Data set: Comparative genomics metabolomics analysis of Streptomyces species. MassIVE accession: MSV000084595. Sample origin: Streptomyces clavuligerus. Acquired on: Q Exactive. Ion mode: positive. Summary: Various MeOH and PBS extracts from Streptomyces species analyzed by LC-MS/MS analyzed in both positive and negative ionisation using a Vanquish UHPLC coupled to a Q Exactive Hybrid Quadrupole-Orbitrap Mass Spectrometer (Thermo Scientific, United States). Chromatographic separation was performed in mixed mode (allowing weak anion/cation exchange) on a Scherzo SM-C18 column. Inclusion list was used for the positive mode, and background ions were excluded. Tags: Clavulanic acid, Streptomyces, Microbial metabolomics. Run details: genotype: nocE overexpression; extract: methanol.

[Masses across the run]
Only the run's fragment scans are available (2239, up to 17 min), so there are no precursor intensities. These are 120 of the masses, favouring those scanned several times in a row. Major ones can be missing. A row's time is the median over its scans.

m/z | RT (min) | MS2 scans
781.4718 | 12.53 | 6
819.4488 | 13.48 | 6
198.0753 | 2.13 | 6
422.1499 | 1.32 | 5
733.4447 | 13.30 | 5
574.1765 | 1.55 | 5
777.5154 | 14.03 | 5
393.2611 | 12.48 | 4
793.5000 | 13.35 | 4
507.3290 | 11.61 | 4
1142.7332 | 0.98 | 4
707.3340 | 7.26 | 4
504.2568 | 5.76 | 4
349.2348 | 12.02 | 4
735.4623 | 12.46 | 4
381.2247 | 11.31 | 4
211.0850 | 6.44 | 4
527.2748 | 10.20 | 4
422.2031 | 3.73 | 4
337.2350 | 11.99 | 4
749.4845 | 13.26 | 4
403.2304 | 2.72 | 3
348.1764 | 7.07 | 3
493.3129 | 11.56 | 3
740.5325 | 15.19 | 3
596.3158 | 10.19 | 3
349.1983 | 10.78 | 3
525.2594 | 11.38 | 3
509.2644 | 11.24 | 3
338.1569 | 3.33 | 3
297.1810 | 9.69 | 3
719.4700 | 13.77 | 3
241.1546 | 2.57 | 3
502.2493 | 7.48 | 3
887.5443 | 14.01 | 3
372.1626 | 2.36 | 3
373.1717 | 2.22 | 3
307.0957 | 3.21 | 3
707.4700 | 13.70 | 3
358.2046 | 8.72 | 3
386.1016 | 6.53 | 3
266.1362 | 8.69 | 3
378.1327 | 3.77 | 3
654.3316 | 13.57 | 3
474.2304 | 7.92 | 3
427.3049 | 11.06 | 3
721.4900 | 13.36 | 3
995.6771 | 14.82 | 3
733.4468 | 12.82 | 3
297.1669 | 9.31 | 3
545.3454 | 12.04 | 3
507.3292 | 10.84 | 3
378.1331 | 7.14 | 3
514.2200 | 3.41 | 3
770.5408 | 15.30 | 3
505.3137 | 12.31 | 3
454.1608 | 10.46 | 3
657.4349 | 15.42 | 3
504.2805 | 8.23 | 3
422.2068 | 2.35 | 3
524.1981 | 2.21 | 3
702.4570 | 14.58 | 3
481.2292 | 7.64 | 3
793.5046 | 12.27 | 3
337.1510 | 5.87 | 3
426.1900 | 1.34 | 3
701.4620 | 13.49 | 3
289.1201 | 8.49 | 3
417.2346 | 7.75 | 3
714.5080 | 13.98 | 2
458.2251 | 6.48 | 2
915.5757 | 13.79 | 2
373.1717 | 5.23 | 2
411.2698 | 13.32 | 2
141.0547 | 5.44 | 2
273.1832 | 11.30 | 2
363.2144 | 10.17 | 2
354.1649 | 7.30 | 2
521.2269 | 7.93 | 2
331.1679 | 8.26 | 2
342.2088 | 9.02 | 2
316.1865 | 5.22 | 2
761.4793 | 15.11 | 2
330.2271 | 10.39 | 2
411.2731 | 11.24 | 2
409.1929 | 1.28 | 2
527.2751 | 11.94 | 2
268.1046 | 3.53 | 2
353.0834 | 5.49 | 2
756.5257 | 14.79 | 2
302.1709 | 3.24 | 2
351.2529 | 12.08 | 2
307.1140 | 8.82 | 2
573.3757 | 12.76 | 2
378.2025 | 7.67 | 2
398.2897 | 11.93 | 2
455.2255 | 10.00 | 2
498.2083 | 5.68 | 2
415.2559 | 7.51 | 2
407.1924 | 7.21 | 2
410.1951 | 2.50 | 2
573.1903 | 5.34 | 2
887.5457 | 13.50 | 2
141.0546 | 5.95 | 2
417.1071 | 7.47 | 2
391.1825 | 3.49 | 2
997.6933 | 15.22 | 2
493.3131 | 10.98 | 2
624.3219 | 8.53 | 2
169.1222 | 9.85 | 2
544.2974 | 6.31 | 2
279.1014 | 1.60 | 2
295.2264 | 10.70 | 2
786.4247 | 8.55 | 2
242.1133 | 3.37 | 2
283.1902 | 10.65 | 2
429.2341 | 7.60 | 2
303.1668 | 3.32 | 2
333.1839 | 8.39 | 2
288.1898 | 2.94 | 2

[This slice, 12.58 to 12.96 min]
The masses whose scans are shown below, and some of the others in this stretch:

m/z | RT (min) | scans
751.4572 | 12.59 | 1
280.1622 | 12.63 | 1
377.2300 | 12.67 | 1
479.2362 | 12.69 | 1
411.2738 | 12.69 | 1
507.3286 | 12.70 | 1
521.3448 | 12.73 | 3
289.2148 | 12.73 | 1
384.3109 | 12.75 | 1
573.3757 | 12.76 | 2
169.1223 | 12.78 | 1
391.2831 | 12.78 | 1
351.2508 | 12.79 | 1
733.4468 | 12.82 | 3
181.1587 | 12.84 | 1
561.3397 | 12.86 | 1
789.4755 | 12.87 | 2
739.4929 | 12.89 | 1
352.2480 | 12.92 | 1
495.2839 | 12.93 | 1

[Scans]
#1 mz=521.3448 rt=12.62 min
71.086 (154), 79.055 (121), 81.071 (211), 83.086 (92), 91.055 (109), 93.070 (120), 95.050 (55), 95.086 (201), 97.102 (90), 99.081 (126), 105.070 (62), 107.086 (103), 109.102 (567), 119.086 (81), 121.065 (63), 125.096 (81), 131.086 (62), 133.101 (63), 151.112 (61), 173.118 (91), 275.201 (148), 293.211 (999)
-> Tentative formulas, best first: C28H50NaO7+, score 0.30. Small ions: 173.118 C9H17O3+, 151.112 C10H15O+, 133.101 C10H13+, 131.086 C10H11+, 125.096 C8H13O+, 121.065 C8H9O+, 119.086 C9H11+, 109.102 C8H13+, 107.086 C8H11+, 105.070 C8H9+, 99.081 C6H11O+, 97.102 C7H13+, 95.086 C7H11+, 95.050 C6H7O+, 93.070 C7H9+, 91.055 C7H7+.

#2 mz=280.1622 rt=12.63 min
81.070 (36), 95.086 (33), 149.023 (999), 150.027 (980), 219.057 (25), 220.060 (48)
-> C16H23O4+; most likely C16H22O4 as [M+H]+. No structure assigned. Likely class: Benzene and substituted derivatives. The selected precursor is its M+1 isotope peak.

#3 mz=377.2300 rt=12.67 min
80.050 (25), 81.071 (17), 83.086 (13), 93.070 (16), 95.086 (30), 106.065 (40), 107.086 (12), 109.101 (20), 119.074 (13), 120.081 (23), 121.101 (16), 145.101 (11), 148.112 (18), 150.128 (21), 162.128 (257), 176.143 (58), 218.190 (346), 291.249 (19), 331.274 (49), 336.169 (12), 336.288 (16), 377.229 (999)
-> Tentative composition C20H34NaO5+. Another ion of the same compound would help confirm this.

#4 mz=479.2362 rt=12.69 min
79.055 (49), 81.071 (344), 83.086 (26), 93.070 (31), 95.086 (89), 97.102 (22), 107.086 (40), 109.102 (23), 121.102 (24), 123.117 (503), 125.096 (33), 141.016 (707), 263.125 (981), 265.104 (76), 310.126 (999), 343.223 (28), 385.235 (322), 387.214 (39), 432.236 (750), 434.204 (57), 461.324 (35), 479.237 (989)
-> C22H36N2NaO8+; most likely C22H36N2O8 as [M+Na]+. No structure assigned.
Assigned peaks:
- m/z 479.237 precursor
- m/z 385.235 C19H33N2O6+ (loss of C3H3NaO2)
- m/z 310.126 C13H21NNaO6+
- m/z 263.125 C13H20NaO4+
- m/z 141.016 C4H6NaO4+
- m/z 123.117 C9H15+
- m/z 95.086 C7H11+
- m/z 81.071 C6H9+
- m/z 79.055 C6H7+

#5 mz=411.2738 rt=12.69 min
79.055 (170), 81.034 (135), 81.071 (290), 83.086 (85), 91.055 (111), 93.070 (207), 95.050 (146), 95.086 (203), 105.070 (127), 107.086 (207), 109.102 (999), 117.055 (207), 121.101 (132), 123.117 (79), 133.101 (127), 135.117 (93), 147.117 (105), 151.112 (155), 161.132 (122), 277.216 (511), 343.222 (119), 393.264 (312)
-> The ion is C23H39O6+.
Assigned peaks:
- m/z 393.264 C23H37O5+ (loss of H2O)
- m/z 277.216 C18H29O2+
- m/z 161.132 C12H17+
- m/z 151.112 C10H15O+
- m/z 147.117 C11H15+
- m/z 135.117 C10H15+
- m/z 133.101 C10H13+
- m/z 123.117 C9H15+
- m/z 121.101 C9H13+
- m/z 117.055 C5H9O3+
- m/z 109.102 C8H13+
- m/z 107.086 C8H11+
- m/z 105.070 C8H9+
- m/z 95.086 C7H11+
- m/z 95.050 C6H7O+
- m/z 93.070 C7H9+
- m/z 91.055 C7H7+
- m/z 83.086 C6H11+
- m/z 81.071 C6H9+
- m/z 81.034 C5H5O+
- m/z 79.055 C6H7+

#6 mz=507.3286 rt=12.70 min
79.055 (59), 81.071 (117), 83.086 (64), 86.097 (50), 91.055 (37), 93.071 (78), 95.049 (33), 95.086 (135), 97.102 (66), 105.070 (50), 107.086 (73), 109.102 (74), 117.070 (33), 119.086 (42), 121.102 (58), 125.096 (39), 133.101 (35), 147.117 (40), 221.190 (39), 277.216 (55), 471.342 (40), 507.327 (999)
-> Small ions: 147.117 C11H15+, 133.101 C10H13+, 125.096 C8H13O+, 121.102 C9H13+, 119.086 C9H11+, 117.070 C9H9+, 107.086 C8H11+, 105.070 C8H9+, 95.049 C6H7O+, 91.055 C7H7+, 86.097 C5H12N+, 79.055 C6H7+.

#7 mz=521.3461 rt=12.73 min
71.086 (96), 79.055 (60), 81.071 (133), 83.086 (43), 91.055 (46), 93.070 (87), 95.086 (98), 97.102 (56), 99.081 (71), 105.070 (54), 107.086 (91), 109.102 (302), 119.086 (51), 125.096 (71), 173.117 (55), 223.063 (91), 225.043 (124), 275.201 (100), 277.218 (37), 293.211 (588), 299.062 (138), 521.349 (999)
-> Small ions: 173.117 C9H17O3+, 125.096 C8H13O+, 119.086 C9H11+, 109.102 C8H13+, 107.086 C8H11+, 105.070 C8H9+, 99.081 C6H11O+, 97.102 C7H13+, 95.086 C7H11+, 93.070 C7H9+, 91.055 C7H7+.

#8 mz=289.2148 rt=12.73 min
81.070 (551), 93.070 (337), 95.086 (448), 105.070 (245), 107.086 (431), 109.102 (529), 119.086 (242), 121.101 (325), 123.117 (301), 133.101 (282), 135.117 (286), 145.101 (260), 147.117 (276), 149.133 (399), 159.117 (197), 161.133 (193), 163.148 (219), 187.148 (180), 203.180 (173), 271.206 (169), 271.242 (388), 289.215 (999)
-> Tentative formulas, best first: C14H30ClN4+, score 0.37. Precursor loses H2O to 271.206. Small ions: 163.148 C12H19+, 161.133 C12H17+, 149.133 C11H17+, 147.117 C11H15+, 145.101 C11H13+, 135.117 C10H15+, 133.101 C10H13+, 123.117 C9H15+, 121.101 C9H13+, 119.086 C9H11+, 109.102 C8H13+, 107.086 C8H11+, 105.070 C8H9+, 95.086 C7H11+, 93.070 C7H9+, 81.070 C6H9+.

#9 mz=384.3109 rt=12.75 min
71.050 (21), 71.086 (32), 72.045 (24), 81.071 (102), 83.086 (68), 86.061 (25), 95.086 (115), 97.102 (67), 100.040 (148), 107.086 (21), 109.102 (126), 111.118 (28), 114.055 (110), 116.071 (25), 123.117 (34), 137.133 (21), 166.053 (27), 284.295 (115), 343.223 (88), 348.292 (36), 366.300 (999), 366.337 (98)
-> The ion is C22H42NO4+.
Assigned peaks:
- m/z 366.300 C22H40NO3+ (loss of H2O)
- m/z 284.295 C18H38NO+
- m/z 114.055 C5H8NO2+
- m/z 109.102 C8H13+
- m/z 100.040 C4H6NO2+
- m/z 97.102 C7H13+
- m/z 95.086 C7H11+
- m/z 83.086 C6H11+
- m/z 81.071 C6H9+

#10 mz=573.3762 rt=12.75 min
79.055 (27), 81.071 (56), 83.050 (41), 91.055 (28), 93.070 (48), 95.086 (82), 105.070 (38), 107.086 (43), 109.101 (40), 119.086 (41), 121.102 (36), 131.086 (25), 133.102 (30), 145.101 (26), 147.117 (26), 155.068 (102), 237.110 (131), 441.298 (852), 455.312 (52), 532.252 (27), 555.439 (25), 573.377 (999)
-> Tentative composition C32H54NaO7+. Another ion of the same compound would help confirm this.
Assigned peaks:
- m/z 573.377 precursor
- m/z 441.298 C26H42NaO4+
- m/z 237.110 C11H18NaO4+
- m/z 155.068 C6H12NaO3+
- m/z 121.102 C9H13+
- m/z 119.086 C9H11+
- m/z 109.101 C8H13+
- m/z 107.086 C8H11+
- m/z 105.070 C8H9+
- m/z 95.086 C7H11+
- m/z 93.070 C7H9+
- m/z 83.050 C5H7O+
- m/z 81.071 C6H9+

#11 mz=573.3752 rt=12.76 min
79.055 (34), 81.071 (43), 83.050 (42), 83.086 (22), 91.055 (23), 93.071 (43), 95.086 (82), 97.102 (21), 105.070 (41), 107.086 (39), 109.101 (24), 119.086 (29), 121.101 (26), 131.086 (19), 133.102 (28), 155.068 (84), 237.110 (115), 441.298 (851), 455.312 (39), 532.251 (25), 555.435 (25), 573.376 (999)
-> Tentative composition C32H54NaO7+. Another ion of the same compound would help confirm this.
Assigned peaks:
- m/z 573.376 precursor
- m/z 441.298 C26H42NaO4+
- m/z 237.110 C11H18NaO4+
- m/z 155.068 C6H12NaO3+
- m/z 107.086 C8H11+
- m/z 105.070 C8H9+
- m/z 95.086 C7H11+
- m/z 93.071 C7H9+
- m/z 83.050 C5H7O+
- m/z 81.071 C6H9+

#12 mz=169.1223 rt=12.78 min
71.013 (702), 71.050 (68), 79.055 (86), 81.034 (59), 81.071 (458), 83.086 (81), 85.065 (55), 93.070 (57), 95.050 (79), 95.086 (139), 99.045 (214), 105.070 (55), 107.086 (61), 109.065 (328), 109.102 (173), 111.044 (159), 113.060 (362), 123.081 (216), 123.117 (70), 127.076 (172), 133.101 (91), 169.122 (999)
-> C10H17O2+; most likely C10H16O2 as [M+H]+. No structure assigned.
Assigned peaks:
- m/z 169.122 precursor
- m/z 133.101 C10H13+ (loss of 2 H2O)
- m/z 127.076 C7H11O2+ (loss of C3H6)
- m/z 123.117 C9H15+ (loss of CH2O2)
- m/z 123.081 C8H11O+ (loss of C2H6O)
- m/z 113.060 C6H9O2+ (loss of C4H8)
- m/z 111.044 C6H7O2+ (loss of C4H10)
- m/z 109.102 C8H13+ (loss of C2H4O2)
- m/z 109.065 C7H9O+ (loss of C3H8O)
- m/z 107.086 C8H11+ (loss of C2H6O2)
- m/z 105.070 C8H9+
- m/z 99.045 C5H7O2+ (loss of C5H10)
- m/z 95.086 C7H11+ (loss of C3H6O2)
- m/z 95.050 C6H7O+ (loss of C4H10O)
- m/z 93.070 C7H9+ (loss of C3H8O2)
- m/z 85.065 C5H9O+ (loss of C5H8O)
- m/z 83.086 C6H11+ (loss of C4H6O2)
- m/z 81.071 C6H9+ (loss of C4H8O2)
- m/z 81.034 C5H5O+ (loss of C5H12O)
- m/z 79.055 C6H7+ (loss of C4H10O2)
- m/z 71.050 C4H7O+ (loss of C6H10O)
- m/z 71.013 C3H3O2+ (loss of C7H14)

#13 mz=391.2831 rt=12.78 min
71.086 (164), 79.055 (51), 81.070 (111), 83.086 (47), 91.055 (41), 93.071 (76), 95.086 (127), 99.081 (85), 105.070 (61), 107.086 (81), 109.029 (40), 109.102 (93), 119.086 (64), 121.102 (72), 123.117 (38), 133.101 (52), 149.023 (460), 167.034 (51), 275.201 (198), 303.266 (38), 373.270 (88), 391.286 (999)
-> Tentative composition C24H39O4+.
Assigned peaks:
- m/z 391.286 precursor
- m/z 275.201 C18H27O2+
- m/z 167.034 C8H7O4+
- m/z 149.023 C8H5O3+
- m/z 133.101 C10H13+
- m/z 123.117 C9H15+
- m/z 121.102 C9H13+
- m/z 119.086 C9H11+
- m/z 109.102 C8H13+
- m/z 109.029 C6H5O2+
- m/z 107.086 C8H11+
- m/z 105.070 C8H9+
- m/z 99.081 C6H11O+
- m/z 95.086 C7H11+
- m/z 93.071 C7H9+
- m/z 91.055 C7H7+
- m/z 83.086 C6H11+
- m/z 81.070 C6H9+
- m/z 79.055 C6H7+
- m/z 71.086 C5H11+

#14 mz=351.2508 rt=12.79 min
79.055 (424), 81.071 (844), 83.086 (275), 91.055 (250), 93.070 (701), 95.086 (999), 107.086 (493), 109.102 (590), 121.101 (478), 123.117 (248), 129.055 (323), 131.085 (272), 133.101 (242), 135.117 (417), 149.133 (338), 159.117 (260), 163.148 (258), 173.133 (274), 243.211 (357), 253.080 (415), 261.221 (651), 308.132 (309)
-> Small ions: 149.133 C11H17+, 135.117 C10H15+, 133.101 C10H13+, 131.085 C10H11+, 129.055 C6H9O3+, 123.117 C9H15+, 121.101 C9H13+, 109.102 C8H13+, 107.086 C8H11+, 95.086 C7H11+, 93.070 C7H9+, 91.055 C7H7+.

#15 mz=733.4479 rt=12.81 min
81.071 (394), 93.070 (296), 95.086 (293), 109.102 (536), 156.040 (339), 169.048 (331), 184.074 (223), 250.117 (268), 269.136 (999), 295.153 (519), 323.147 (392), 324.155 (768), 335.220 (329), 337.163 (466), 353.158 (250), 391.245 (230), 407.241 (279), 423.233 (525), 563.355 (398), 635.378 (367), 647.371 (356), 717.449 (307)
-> Small ions: 109.102 C8H13+, 95.086 C7H11+, 93.070 C7H9+.

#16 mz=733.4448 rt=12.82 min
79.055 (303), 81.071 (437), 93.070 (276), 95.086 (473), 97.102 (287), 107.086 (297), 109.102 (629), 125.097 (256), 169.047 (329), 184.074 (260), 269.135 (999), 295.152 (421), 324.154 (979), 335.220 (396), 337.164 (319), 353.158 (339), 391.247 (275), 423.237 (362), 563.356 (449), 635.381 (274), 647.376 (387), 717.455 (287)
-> Small ions: 109.102 C8H13+, 107.086 C8H11+, 95.086 C7H11+, 93.070 C7H9+.

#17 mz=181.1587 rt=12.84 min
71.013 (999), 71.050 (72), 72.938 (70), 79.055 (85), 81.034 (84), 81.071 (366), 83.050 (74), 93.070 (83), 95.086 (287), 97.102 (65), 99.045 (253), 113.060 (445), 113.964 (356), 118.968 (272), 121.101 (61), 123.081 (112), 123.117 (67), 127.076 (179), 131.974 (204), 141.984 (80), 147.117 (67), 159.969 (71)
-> Tentative composition C12H21O+. Much of the strong signal is not assigned to this ion.

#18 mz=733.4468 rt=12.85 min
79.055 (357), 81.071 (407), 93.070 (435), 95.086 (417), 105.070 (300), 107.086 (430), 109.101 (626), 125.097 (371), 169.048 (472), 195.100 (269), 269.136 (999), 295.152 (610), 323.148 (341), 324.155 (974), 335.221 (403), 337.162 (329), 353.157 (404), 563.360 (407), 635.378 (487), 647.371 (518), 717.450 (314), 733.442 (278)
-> Small ions: 109.101 C8H13+, 105.070 C8H9+, 95.086 C7H11+, 93.070 C7H9+.

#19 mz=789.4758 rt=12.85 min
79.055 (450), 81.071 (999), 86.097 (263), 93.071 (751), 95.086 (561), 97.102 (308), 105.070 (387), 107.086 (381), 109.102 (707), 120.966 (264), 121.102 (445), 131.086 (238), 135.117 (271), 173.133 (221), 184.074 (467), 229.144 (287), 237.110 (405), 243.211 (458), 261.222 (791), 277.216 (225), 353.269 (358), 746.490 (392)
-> Small ions: 173.133 C13H17+, 135.117 C10H15+, 131.086 C10H11+, 121.102 C9H13+, 109.102 C8H13+, 107.086 C8H11+, 105.070 C8H9+, 86.097 C5H12N+.

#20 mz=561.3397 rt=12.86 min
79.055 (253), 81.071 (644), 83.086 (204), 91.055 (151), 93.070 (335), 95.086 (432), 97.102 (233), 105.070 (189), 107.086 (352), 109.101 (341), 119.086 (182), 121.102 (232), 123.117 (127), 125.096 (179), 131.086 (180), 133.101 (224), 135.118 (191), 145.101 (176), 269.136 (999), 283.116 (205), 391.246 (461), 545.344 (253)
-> Tentative composition C32H49O8+. Another ion of the same compound would help confirm this.
Assigned peaks:
- m/z 145.101 C11H13+
- m/z 135.118 C10H15+
- m/z 133.101 C10H13+
- m/z 131.086 C10H11+
- m/z 125.096 C8H13O+
- m/z 123.117 C9H15+
- m/z 121.102 C9H13+
- m/z 119.086 C9H11+
- m/z 109.101 C8H13+
- m/z 107.086 C8H11+
- m/z 105.070 C8H9+
- m/z 97.102 C7H13+
- m/z 95.086 C7H11+
- m/z 93.070 C7H9+
- m/z 91.055 C7H7+
- m/z 83.086 C6H11+
- m/z 81.071 C6H9+
- m/z 79.055 C6H7+

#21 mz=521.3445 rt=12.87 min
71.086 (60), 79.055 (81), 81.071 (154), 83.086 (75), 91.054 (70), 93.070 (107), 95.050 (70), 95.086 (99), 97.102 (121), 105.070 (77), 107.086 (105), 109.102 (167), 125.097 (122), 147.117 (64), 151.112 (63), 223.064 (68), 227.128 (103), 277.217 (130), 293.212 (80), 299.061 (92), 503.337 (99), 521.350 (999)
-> Small ions: 151.112 C10H15O+, 147.117 C11H15+, 125.097 C8H13O+, 109.102 C8H13+, 107.086 C8H11+, 105.070 C8H9+, 97.102 C7H13+, 95.086 C7H11+, 93.070 C7H9+, 91.054 C7H7+.

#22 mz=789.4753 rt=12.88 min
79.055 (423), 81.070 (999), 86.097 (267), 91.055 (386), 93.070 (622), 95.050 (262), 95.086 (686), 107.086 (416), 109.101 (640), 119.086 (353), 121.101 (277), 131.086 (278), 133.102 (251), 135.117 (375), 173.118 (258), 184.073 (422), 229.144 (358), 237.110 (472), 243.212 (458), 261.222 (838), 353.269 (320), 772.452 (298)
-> Small ions: 135.117 C10H15+, 133.102 C10H13+, 131.086 C10H11+, 121.101 C9H13+, 119.086 C9H11+, 109.101 C8H13+, 95.086 C7H11+, 93.070 C7H9+, 86.097 C5H12N+, 81.070 C6H9+.

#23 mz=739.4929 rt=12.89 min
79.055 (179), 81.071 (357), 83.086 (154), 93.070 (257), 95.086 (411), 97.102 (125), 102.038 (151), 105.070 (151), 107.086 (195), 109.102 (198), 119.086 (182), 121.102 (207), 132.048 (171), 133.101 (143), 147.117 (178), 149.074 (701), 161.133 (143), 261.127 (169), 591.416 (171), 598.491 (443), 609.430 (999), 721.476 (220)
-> Small ions: 161.133 C12H17+, 147.117 C11H15+, 133.101 C10H13+, 121.102 C9H13+, 119.086 C9H11+, 109.102 C8H13+, 107.086 C8H11+, 105.070 C8H9+, 97.102 C7H13+, 95.086 C7H11+, 93.070 C7H9+, 83.086 C6H11+.

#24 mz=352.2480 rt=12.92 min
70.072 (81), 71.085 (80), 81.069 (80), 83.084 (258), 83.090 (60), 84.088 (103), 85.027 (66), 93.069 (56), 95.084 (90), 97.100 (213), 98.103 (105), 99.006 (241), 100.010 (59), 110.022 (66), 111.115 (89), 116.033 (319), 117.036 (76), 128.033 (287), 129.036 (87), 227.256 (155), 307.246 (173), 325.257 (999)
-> Tentative composition C20H34NO4+. Much of the strong signal is not assigned to this ion.

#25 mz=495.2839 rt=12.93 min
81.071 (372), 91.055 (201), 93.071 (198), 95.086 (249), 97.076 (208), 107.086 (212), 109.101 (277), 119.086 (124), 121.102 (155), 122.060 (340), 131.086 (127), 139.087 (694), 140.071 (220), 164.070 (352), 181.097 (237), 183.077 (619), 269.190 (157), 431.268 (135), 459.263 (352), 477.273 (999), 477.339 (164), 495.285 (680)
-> The ion is C29H39N2O5+.
Assigned peaks:
- m/z 495.285 precursor
- m/z 431.268 C25H37NO5+•
- m/z 269.190 C19H25O+
- m/z 183.077 C8H11N2O3+
- m/z 181.097 C9H13N2O2+
- m/z 164.070 C9H10NO2+
- m/z 140.071 C7H10NO2+
- m/z 139.087 C7H11N2O+
- m/z 131.086 C10H11+
- m/z 122.060 C7H8NO+
- m/z 121.102 C9H13+
- m/z 119.086 C9H11+
- m/z 109.101 C8H13+
- m/z 107.086 C8H11+
- m/z 97.076 C5H9N2+
- m/z 95.086 C7H11+
- m/z 93.071 C7H9+
- m/z 91.055 C7H7+
- m/z 81.071 C6H9+

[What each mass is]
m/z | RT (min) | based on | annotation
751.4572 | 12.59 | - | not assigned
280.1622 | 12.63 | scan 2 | perhaps an isotope peak of C16H23O4+
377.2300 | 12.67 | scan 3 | tentatively C20H34NaO5+
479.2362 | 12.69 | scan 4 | probably C22H36N2O8 [M+Na]+
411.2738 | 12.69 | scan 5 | C23H39O6+
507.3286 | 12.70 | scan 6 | not assigned
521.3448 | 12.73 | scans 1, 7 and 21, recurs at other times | not assigned (perhaps background, or a peak's tail)
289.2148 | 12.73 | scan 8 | not assigned
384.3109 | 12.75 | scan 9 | C22H42NO4+
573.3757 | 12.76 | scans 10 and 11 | tentatively C32H54NaO7+
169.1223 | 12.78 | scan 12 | probably C10H16O2 [M+H]+
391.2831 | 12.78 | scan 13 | tentatively C24H39O4+
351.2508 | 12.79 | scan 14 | not assigned
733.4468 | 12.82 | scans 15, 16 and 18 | not assigned
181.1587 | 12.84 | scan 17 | tentatively C12H21O+ (the spectrum may be mixed)
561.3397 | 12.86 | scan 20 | tentatively C32H49O8+
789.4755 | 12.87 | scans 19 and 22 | not assigned
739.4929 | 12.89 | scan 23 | not assigned
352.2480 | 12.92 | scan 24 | tentatively C20H34NO4+ (the spectrum may be mixed)
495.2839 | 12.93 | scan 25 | C29H39N2O5+